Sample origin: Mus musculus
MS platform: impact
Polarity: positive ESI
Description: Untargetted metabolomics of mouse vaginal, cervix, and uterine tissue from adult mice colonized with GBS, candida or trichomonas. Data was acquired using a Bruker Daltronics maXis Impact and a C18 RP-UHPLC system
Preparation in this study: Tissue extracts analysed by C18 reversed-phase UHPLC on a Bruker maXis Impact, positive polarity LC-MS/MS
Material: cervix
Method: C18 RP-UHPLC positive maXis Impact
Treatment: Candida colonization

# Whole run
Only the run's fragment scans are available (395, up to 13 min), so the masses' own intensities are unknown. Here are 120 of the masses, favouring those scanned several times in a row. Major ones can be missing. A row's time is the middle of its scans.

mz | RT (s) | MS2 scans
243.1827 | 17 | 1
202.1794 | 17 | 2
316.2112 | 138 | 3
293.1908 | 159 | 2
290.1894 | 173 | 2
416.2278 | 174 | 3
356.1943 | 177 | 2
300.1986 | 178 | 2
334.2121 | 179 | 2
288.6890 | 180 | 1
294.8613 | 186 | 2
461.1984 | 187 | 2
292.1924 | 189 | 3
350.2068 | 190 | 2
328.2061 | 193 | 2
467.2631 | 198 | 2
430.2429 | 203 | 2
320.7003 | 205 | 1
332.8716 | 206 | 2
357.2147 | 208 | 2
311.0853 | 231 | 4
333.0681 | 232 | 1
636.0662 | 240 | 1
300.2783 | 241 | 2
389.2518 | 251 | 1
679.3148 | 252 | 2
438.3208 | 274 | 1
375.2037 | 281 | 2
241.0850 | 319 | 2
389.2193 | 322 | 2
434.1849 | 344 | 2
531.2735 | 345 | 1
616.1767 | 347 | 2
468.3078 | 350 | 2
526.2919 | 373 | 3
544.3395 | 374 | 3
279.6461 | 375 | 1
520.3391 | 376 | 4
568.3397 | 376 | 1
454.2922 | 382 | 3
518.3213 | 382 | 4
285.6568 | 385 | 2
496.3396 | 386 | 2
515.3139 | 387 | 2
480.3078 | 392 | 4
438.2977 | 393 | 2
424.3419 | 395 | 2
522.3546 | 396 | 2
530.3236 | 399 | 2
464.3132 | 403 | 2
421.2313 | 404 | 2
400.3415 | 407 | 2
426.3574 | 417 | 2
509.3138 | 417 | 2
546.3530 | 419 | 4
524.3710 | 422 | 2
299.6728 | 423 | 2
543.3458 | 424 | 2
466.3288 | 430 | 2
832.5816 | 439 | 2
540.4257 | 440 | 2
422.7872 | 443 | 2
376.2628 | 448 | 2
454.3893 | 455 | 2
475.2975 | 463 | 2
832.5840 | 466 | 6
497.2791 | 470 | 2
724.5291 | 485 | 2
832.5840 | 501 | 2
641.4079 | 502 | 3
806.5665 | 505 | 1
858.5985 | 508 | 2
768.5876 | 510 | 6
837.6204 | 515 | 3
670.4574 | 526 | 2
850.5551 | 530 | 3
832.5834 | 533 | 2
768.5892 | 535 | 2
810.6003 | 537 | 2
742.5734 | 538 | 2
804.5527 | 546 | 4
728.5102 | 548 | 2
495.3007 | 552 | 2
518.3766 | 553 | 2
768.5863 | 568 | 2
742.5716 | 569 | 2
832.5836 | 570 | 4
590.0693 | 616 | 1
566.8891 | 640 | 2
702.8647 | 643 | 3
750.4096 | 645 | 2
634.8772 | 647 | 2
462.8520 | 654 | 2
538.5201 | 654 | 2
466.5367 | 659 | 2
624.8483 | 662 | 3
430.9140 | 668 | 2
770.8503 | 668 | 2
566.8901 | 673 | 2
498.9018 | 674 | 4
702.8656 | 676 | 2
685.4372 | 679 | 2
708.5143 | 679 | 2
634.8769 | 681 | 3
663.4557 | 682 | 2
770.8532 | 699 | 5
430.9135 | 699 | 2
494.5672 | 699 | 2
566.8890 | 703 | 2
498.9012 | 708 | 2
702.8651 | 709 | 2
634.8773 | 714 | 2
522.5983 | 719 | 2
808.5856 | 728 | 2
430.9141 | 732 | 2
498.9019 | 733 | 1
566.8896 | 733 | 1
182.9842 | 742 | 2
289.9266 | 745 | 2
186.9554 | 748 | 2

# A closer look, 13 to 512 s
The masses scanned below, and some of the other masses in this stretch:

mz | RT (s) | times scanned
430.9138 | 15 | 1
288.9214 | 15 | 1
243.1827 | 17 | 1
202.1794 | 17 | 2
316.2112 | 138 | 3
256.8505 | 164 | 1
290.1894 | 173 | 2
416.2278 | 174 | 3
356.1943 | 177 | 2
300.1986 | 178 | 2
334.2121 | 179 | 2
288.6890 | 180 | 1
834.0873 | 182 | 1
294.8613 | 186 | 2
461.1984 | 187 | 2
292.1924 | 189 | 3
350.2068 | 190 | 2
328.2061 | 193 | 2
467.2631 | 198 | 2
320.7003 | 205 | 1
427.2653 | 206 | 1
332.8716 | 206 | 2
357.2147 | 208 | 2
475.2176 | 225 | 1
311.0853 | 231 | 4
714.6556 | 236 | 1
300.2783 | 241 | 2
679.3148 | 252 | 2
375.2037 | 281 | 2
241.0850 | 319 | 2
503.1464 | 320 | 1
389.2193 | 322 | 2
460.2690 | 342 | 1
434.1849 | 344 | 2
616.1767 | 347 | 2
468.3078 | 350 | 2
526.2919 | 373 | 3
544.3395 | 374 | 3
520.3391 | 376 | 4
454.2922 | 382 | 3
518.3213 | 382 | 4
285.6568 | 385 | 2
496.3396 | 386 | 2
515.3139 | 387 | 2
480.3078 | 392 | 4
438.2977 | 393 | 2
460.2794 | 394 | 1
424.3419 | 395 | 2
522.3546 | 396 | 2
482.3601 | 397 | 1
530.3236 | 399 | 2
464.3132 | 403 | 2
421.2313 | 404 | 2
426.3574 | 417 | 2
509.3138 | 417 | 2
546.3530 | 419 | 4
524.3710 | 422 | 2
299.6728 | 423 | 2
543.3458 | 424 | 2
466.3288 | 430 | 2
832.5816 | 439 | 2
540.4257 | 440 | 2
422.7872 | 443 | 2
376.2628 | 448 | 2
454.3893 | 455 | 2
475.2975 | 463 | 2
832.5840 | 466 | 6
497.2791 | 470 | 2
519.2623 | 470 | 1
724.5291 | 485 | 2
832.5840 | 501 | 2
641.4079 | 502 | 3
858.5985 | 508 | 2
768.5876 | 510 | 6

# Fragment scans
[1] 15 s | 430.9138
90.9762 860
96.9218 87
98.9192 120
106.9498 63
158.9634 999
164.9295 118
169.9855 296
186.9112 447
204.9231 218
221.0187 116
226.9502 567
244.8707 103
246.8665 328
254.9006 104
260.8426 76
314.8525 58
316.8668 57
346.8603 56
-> Reads as salt cluster ion.

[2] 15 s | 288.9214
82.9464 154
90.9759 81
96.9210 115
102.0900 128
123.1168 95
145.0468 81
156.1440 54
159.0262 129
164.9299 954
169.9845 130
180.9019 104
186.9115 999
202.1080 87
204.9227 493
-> Reads as inorganic or metal-containing ion.

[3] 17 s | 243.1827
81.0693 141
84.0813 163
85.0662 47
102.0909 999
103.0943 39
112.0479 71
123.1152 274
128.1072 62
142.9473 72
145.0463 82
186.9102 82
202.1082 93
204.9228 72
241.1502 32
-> Small ions: 128.1072 C7H14NO+, 84.0813 C5H10N+, 81.0693 C6H9+.

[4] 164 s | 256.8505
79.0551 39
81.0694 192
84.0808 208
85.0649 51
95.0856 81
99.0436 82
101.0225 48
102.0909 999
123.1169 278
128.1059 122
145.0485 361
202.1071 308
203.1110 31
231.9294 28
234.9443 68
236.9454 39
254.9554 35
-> No confident match or formula.

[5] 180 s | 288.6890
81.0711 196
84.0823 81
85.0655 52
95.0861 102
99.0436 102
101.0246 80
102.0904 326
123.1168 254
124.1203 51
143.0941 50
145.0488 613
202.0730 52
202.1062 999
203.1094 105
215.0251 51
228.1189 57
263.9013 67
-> Small ions: 85.0655 C5H9O+.

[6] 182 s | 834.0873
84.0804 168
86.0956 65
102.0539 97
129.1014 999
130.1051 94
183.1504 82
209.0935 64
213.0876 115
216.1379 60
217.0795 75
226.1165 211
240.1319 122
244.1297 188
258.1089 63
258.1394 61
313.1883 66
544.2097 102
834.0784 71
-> Small ions: 102.0539 C4H8NO2+, 86.0956 C5H12N+, 84.0804 C5H10N+.

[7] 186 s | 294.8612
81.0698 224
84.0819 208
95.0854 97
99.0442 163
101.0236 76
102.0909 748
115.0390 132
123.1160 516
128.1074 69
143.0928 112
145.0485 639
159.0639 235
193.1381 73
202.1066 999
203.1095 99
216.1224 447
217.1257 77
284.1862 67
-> Small ions: 81.0698 C6H9+.

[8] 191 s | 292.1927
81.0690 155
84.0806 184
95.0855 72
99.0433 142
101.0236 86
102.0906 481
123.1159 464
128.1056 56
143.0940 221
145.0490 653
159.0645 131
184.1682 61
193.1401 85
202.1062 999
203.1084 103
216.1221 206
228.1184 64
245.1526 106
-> Small ions: 101.0236 C4H5O3+, 95.0855 C7H11+, 84.0806 C5H10N+, 81.0690 C6H9+.

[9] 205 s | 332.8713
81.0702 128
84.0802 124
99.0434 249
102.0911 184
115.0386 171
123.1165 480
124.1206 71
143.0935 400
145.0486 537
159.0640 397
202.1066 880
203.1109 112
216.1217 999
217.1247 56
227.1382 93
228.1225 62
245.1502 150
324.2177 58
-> Small ions: 123.1165 C9H15+, 115.0386 C5H7O3+, 84.0802 C5H10N+, 81.0702 C6H9+.

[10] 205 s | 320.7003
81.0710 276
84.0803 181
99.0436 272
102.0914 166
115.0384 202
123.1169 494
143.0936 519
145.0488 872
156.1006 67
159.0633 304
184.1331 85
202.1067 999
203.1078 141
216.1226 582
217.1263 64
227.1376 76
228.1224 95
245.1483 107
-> Small ions: 115.0384 C5H7O3+, 102.0914 C5H12NO+, 84.0803 C5H10N+.

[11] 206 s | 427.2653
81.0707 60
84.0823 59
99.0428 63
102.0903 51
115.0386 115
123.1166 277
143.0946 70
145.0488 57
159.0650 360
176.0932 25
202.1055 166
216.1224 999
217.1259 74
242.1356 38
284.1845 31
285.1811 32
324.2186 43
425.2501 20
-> Small ions: 123.1166 C9H15+, 115.0386 C5H7O3+.

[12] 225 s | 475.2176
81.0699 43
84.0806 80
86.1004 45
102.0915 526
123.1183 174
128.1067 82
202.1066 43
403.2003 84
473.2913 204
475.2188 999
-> Small ions: 102.0915 C5H12NO+, 84.0806 C5H10N+, 81.0699 C6H9+.

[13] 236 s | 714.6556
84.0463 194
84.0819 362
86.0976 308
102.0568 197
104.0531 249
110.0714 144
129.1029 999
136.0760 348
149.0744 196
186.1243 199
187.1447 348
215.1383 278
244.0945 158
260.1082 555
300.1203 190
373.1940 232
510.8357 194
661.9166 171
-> Small ions: 136.0760 C8H10NO+.

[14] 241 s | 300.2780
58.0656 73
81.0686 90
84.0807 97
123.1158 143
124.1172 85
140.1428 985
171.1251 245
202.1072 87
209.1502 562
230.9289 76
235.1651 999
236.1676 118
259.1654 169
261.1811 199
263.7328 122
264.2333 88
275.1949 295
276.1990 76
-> Small ions: 84.0807 C5H10N+, 58.0656 C3H8N+.

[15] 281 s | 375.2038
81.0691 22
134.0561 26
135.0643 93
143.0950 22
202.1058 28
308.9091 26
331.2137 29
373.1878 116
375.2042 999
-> Tentative composition C24H27N2O2+. This scan alone may not settle the call.

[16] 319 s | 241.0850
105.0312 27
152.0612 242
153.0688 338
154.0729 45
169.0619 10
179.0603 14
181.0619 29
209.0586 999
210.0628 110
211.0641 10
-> Methyl 2-benzoylbenzoate, C15H12O3, [M+H]+, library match (level 2). SMILES COC(=O)c1ccccc1C(=O)c1ccccc1.
Assigned peaks:
m/z 152.0612 C12H8+•
m/z 153.0688 C12H9+ (C3H4O3 lost)
m/z 209.0586 C14H9O2+ (CH4O lost)

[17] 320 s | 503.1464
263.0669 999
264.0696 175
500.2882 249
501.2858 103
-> Comes out with scan 16, and the two masses fit one molecule, C15H12O3, as [M+H]+ there and [2M+Na]+ here. That would make the ion C30H24NaO6+.
Assigned peaks:
m/z 263.0669 C15H12NaO3+

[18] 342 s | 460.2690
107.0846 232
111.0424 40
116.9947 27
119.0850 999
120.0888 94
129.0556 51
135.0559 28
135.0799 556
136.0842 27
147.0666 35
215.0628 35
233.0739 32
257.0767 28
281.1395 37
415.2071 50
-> Small ions: 119.0850 C9H11+, 107.0846 C8H11+. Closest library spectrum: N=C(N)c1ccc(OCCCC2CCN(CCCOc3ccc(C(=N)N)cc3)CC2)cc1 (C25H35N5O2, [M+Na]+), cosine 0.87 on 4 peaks; too weak to name it.

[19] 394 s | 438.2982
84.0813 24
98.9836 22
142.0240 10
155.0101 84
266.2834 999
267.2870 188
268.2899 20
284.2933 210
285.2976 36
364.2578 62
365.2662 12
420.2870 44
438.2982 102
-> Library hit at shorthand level: LPE O-16:1 | C21H44NO6P | [M+H]+. Compound class: ether lysophosphatidylethanolamine.
Assigned peaks:
m/z 84.0813 C5H10N+
m/z 98.9836 H4O4P+
m/z 155.0101 C3H8O5P+
m/z 266.2834 C18H36N+
m/z 284.2933 C18H38NO+
m/z 364.2578 C18H39NO4P+ (C3H6O2 lost)
m/z 420.2870 C21H43NO5P+ (H2O lost)
m/z 438.2982 C21H45NO6P+ precursor

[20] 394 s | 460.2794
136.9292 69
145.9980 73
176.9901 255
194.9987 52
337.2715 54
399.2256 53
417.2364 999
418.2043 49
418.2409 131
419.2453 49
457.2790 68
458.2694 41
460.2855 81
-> Appears at about the same time as scan 19, and together they fit one molecule, C21H44NO6P, as [M+H]+ there and [M+Na]+ here. That would make the ion C21H44NNaO6P+.
Assigned peaks:
m/z 145.9980 C2H6NNaO3P+
m/z 337.2715 C19H38NaO3+
m/z 399.2256 C19H37NaO5P+ (C2H7NO lost)
m/z 417.2364 C19H39NaO6P+ (C2H5N lost)

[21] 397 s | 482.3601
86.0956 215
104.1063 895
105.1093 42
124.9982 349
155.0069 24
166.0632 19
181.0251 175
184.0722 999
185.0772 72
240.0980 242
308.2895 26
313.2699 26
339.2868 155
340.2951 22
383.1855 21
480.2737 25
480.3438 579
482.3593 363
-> Likely the lipid LPC O-16:0 (C24H52NO6P, [M+H]+).
Assigned peaks:
m/z 86.0956 C5H12N+
m/z 104.1063 C5H14NO+
m/z 181.0251 C5H10O5P+
m/z 184.0722 C5H15NO4P+
m/z 240.0980 C8H19NO5P+
m/z 339.2868 C21H39O3+
m/z 482.3593 C24H53NO6P+ precursor

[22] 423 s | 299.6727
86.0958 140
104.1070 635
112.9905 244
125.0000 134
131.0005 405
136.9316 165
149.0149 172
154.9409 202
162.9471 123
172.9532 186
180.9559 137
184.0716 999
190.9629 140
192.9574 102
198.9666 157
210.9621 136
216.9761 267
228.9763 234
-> Small ions: 86.0958 C5H12N+.

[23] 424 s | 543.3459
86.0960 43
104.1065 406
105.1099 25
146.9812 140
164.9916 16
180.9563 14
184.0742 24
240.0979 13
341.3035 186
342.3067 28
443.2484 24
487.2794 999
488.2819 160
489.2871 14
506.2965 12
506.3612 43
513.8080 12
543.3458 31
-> Small ions: 104.1065 C5H14NO+. Formula candidates: C28H51N2O6S+, score 0.16.

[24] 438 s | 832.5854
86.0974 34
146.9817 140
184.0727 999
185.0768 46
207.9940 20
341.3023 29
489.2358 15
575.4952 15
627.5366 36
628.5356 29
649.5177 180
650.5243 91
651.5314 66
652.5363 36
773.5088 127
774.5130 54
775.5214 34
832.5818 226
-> Tentative composition C46H84NNaO8P+. Likely class: Glycerophospholipids.
Assigned peaks:
m/z 146.9817 C2H5NaO4P+
m/z 773.5088 C43H75NaO8P+ (C3H9N lost)
m/z 832.5818 C46H84NNaO8P+ precursor

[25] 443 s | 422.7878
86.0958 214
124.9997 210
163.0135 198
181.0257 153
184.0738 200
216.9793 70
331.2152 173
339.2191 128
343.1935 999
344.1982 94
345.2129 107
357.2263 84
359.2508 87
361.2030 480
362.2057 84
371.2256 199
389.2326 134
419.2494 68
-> Small ions: 86.0958 C5H12N+.

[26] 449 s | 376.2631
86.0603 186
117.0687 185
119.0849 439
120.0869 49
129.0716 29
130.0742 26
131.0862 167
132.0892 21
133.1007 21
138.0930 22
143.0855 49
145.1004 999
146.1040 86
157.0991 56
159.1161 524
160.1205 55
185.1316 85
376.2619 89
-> Tentative composition C26H34NO+.
Assigned peaks:
m/z 86.0603 C4H8NO+
m/z 117.0687 C9H9+
m/z 119.0849 C9H11+
m/z 143.0855 C11H11+
m/z 145.1004 C11H13+
m/z 159.1161 C12H15+
m/z 185.1316 C14H17+
m/z 376.2619 C26H34NO+ precursor

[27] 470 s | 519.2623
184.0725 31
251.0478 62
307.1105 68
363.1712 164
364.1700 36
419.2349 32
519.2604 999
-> Tentative composition C32H36N2NaO3+. Another ion of the same compound would help confirm this.
Assigned peaks:
m/z 307.1105 C23H15O+
m/z 364.1700 C26H22NO+
m/z 519.2604 C32H36N2NaO3+ precursor

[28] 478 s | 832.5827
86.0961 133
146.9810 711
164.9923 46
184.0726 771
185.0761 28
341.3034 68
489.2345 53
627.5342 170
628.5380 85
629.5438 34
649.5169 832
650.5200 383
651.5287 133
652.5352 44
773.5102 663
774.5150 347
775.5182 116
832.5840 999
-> Tentative composition C46H84NNaO8P+. Likely class: Glycerophospholipids.
Assigned peaks:
m/z 86.0961 C5H12N+
m/z 146.9810 C2H5NaO4P+
m/z 164.9923 C2H7NaO5P+
m/z 341.3034 C21H41O3+
m/z 489.2345 C25H39NaO6P+
m/z 652.5352 C37H76NNaO4P+
m/z 773.5102 C43H75NaO8P+ (C3H9N lost)
m/z 774.5150 C43H76NaO8P+•
m/z 832.5840 C46H84NNaO8P+ precursor

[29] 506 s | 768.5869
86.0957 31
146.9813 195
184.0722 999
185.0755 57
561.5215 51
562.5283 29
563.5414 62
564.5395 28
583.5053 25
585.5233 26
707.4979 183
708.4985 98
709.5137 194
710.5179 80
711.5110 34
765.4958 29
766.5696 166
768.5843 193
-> Likely the lipid PC O-36:4 (C44H82NO7P, [M+H]+). This scan alone may not settle the call.
Assigned peaks:
m/z 184.0722 C5H15NO4P+
m/z 561.5215 C37H69O3+
m/z 709.5137 C41H74O7P+ (C3H9N lost)
m/z 768.5843 C44H83NO7P+ precursor

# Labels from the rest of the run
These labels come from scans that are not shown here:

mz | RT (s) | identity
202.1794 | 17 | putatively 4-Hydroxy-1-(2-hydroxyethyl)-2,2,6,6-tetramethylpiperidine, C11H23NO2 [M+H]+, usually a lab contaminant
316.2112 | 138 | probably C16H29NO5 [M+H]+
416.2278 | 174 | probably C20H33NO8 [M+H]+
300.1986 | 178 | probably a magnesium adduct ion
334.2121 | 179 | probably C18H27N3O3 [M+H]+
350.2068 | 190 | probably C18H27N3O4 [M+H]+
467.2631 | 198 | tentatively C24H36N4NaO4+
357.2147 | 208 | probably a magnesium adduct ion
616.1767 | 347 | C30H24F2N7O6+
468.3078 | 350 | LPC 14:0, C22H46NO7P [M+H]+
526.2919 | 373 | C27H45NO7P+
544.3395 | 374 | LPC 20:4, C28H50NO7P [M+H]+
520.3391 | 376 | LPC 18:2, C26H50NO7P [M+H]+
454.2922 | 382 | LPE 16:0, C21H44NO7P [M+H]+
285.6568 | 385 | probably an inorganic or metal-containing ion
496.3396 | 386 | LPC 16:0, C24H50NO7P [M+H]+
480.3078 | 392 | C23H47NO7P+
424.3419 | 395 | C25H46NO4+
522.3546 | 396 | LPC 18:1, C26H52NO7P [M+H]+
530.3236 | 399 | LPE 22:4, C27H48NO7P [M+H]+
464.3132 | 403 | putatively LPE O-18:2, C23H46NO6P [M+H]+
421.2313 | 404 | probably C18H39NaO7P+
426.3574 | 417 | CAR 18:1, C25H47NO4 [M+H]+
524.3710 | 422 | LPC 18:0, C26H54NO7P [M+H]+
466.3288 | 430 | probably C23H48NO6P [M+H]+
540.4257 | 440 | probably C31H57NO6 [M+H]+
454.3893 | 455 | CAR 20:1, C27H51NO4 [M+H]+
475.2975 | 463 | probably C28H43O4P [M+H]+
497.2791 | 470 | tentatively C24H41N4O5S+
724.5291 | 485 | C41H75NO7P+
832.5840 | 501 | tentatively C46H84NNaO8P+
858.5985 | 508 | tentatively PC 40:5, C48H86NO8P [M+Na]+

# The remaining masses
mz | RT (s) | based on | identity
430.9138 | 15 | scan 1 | probably a salt cluster ion
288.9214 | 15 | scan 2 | probably an inorganic or metal-containing ion
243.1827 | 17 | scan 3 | unknown
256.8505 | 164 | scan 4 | unknown
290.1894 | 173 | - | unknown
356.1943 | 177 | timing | probably [M+Na]+ of the molecule that gives 334.2121 (C18H27N3O3)
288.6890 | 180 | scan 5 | unknown
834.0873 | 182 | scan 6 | unknown
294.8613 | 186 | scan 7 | unknown
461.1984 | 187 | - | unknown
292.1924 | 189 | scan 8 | unknown
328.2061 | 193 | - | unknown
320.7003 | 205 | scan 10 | unknown
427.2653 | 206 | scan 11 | unknown
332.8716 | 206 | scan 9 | unknown
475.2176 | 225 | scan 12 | unknown
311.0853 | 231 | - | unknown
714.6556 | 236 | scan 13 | unknown
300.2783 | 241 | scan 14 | unknown
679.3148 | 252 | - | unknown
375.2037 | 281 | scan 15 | tentatively C24H27N2O2+
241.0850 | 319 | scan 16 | putatively Methyl 2-benzoylbenzoate, C15H12O3 [M+H]+, usually a lab contaminant
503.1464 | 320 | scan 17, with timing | probably [2M+Na]+ of the molecule that gives 241.0850 (putatively Methyl 2-benzoylbenzoate), usually a lab contaminant
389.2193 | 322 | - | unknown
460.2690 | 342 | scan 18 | unknown
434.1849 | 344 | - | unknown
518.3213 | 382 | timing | probably [M+Na]+ of the molecule that gives 496.3396 (LPC 16:0)
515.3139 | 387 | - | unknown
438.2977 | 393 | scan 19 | putatively LPE O-16:1, C21H44NO6P [M+H]+
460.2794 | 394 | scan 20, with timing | probably [M+Na]+ of the molecule that gives 438.2977 (putatively LPE O-16:1)
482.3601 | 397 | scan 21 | likely LPC O-16:0, C24H52NO6P [M+H]+
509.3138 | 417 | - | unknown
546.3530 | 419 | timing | probably [M+Na]+ of the molecule that gives 524.3710 (LPC 18:0)
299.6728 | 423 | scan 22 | unknown
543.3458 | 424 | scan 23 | unknown
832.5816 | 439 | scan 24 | tentatively C46H84NNaO8P+
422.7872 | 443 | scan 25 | unknown
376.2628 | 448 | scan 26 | tentatively C26H34NO+
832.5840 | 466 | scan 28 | tentatively C46H84NNaO8P+
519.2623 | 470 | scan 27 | tentatively C32H36N2NaO3+
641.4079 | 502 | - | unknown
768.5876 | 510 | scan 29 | likely PC O-36:4, C44H82NO7P [M+H]+

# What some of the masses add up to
- At 179 s, 2 masses probably come from one molecule, C18H27N3O3: 334.2121 [M+H]+ and 356.1943 [M+Na]+.
- At 319 s, 2 masses probably come from one molecule, putatively Methyl 2-benzoylbenzoate (C15H12O3), usually a lab contaminant: 241.0850 [M+H]+ and 503.1464 [2M+Na]+.
- At 386 s, 2 masses probably come from one molecule, LPC 16:0 (C24H50NO7P): 496.3396 [M+H]+ and 518.3213 [M+Na]+.
- At 393 s, 2 masses probably come from one molecule, putatively LPE O-16:1 (C21H44NO6P): 438.2977 [M+H]+ and 460.2794 [M+Na]+.
- At 422 s, 2 masses probably come from one molecule, LPC 18:0 (C26H54NO7P): 524.3710 [M+H]+ and 546.3530 [M+Na]+.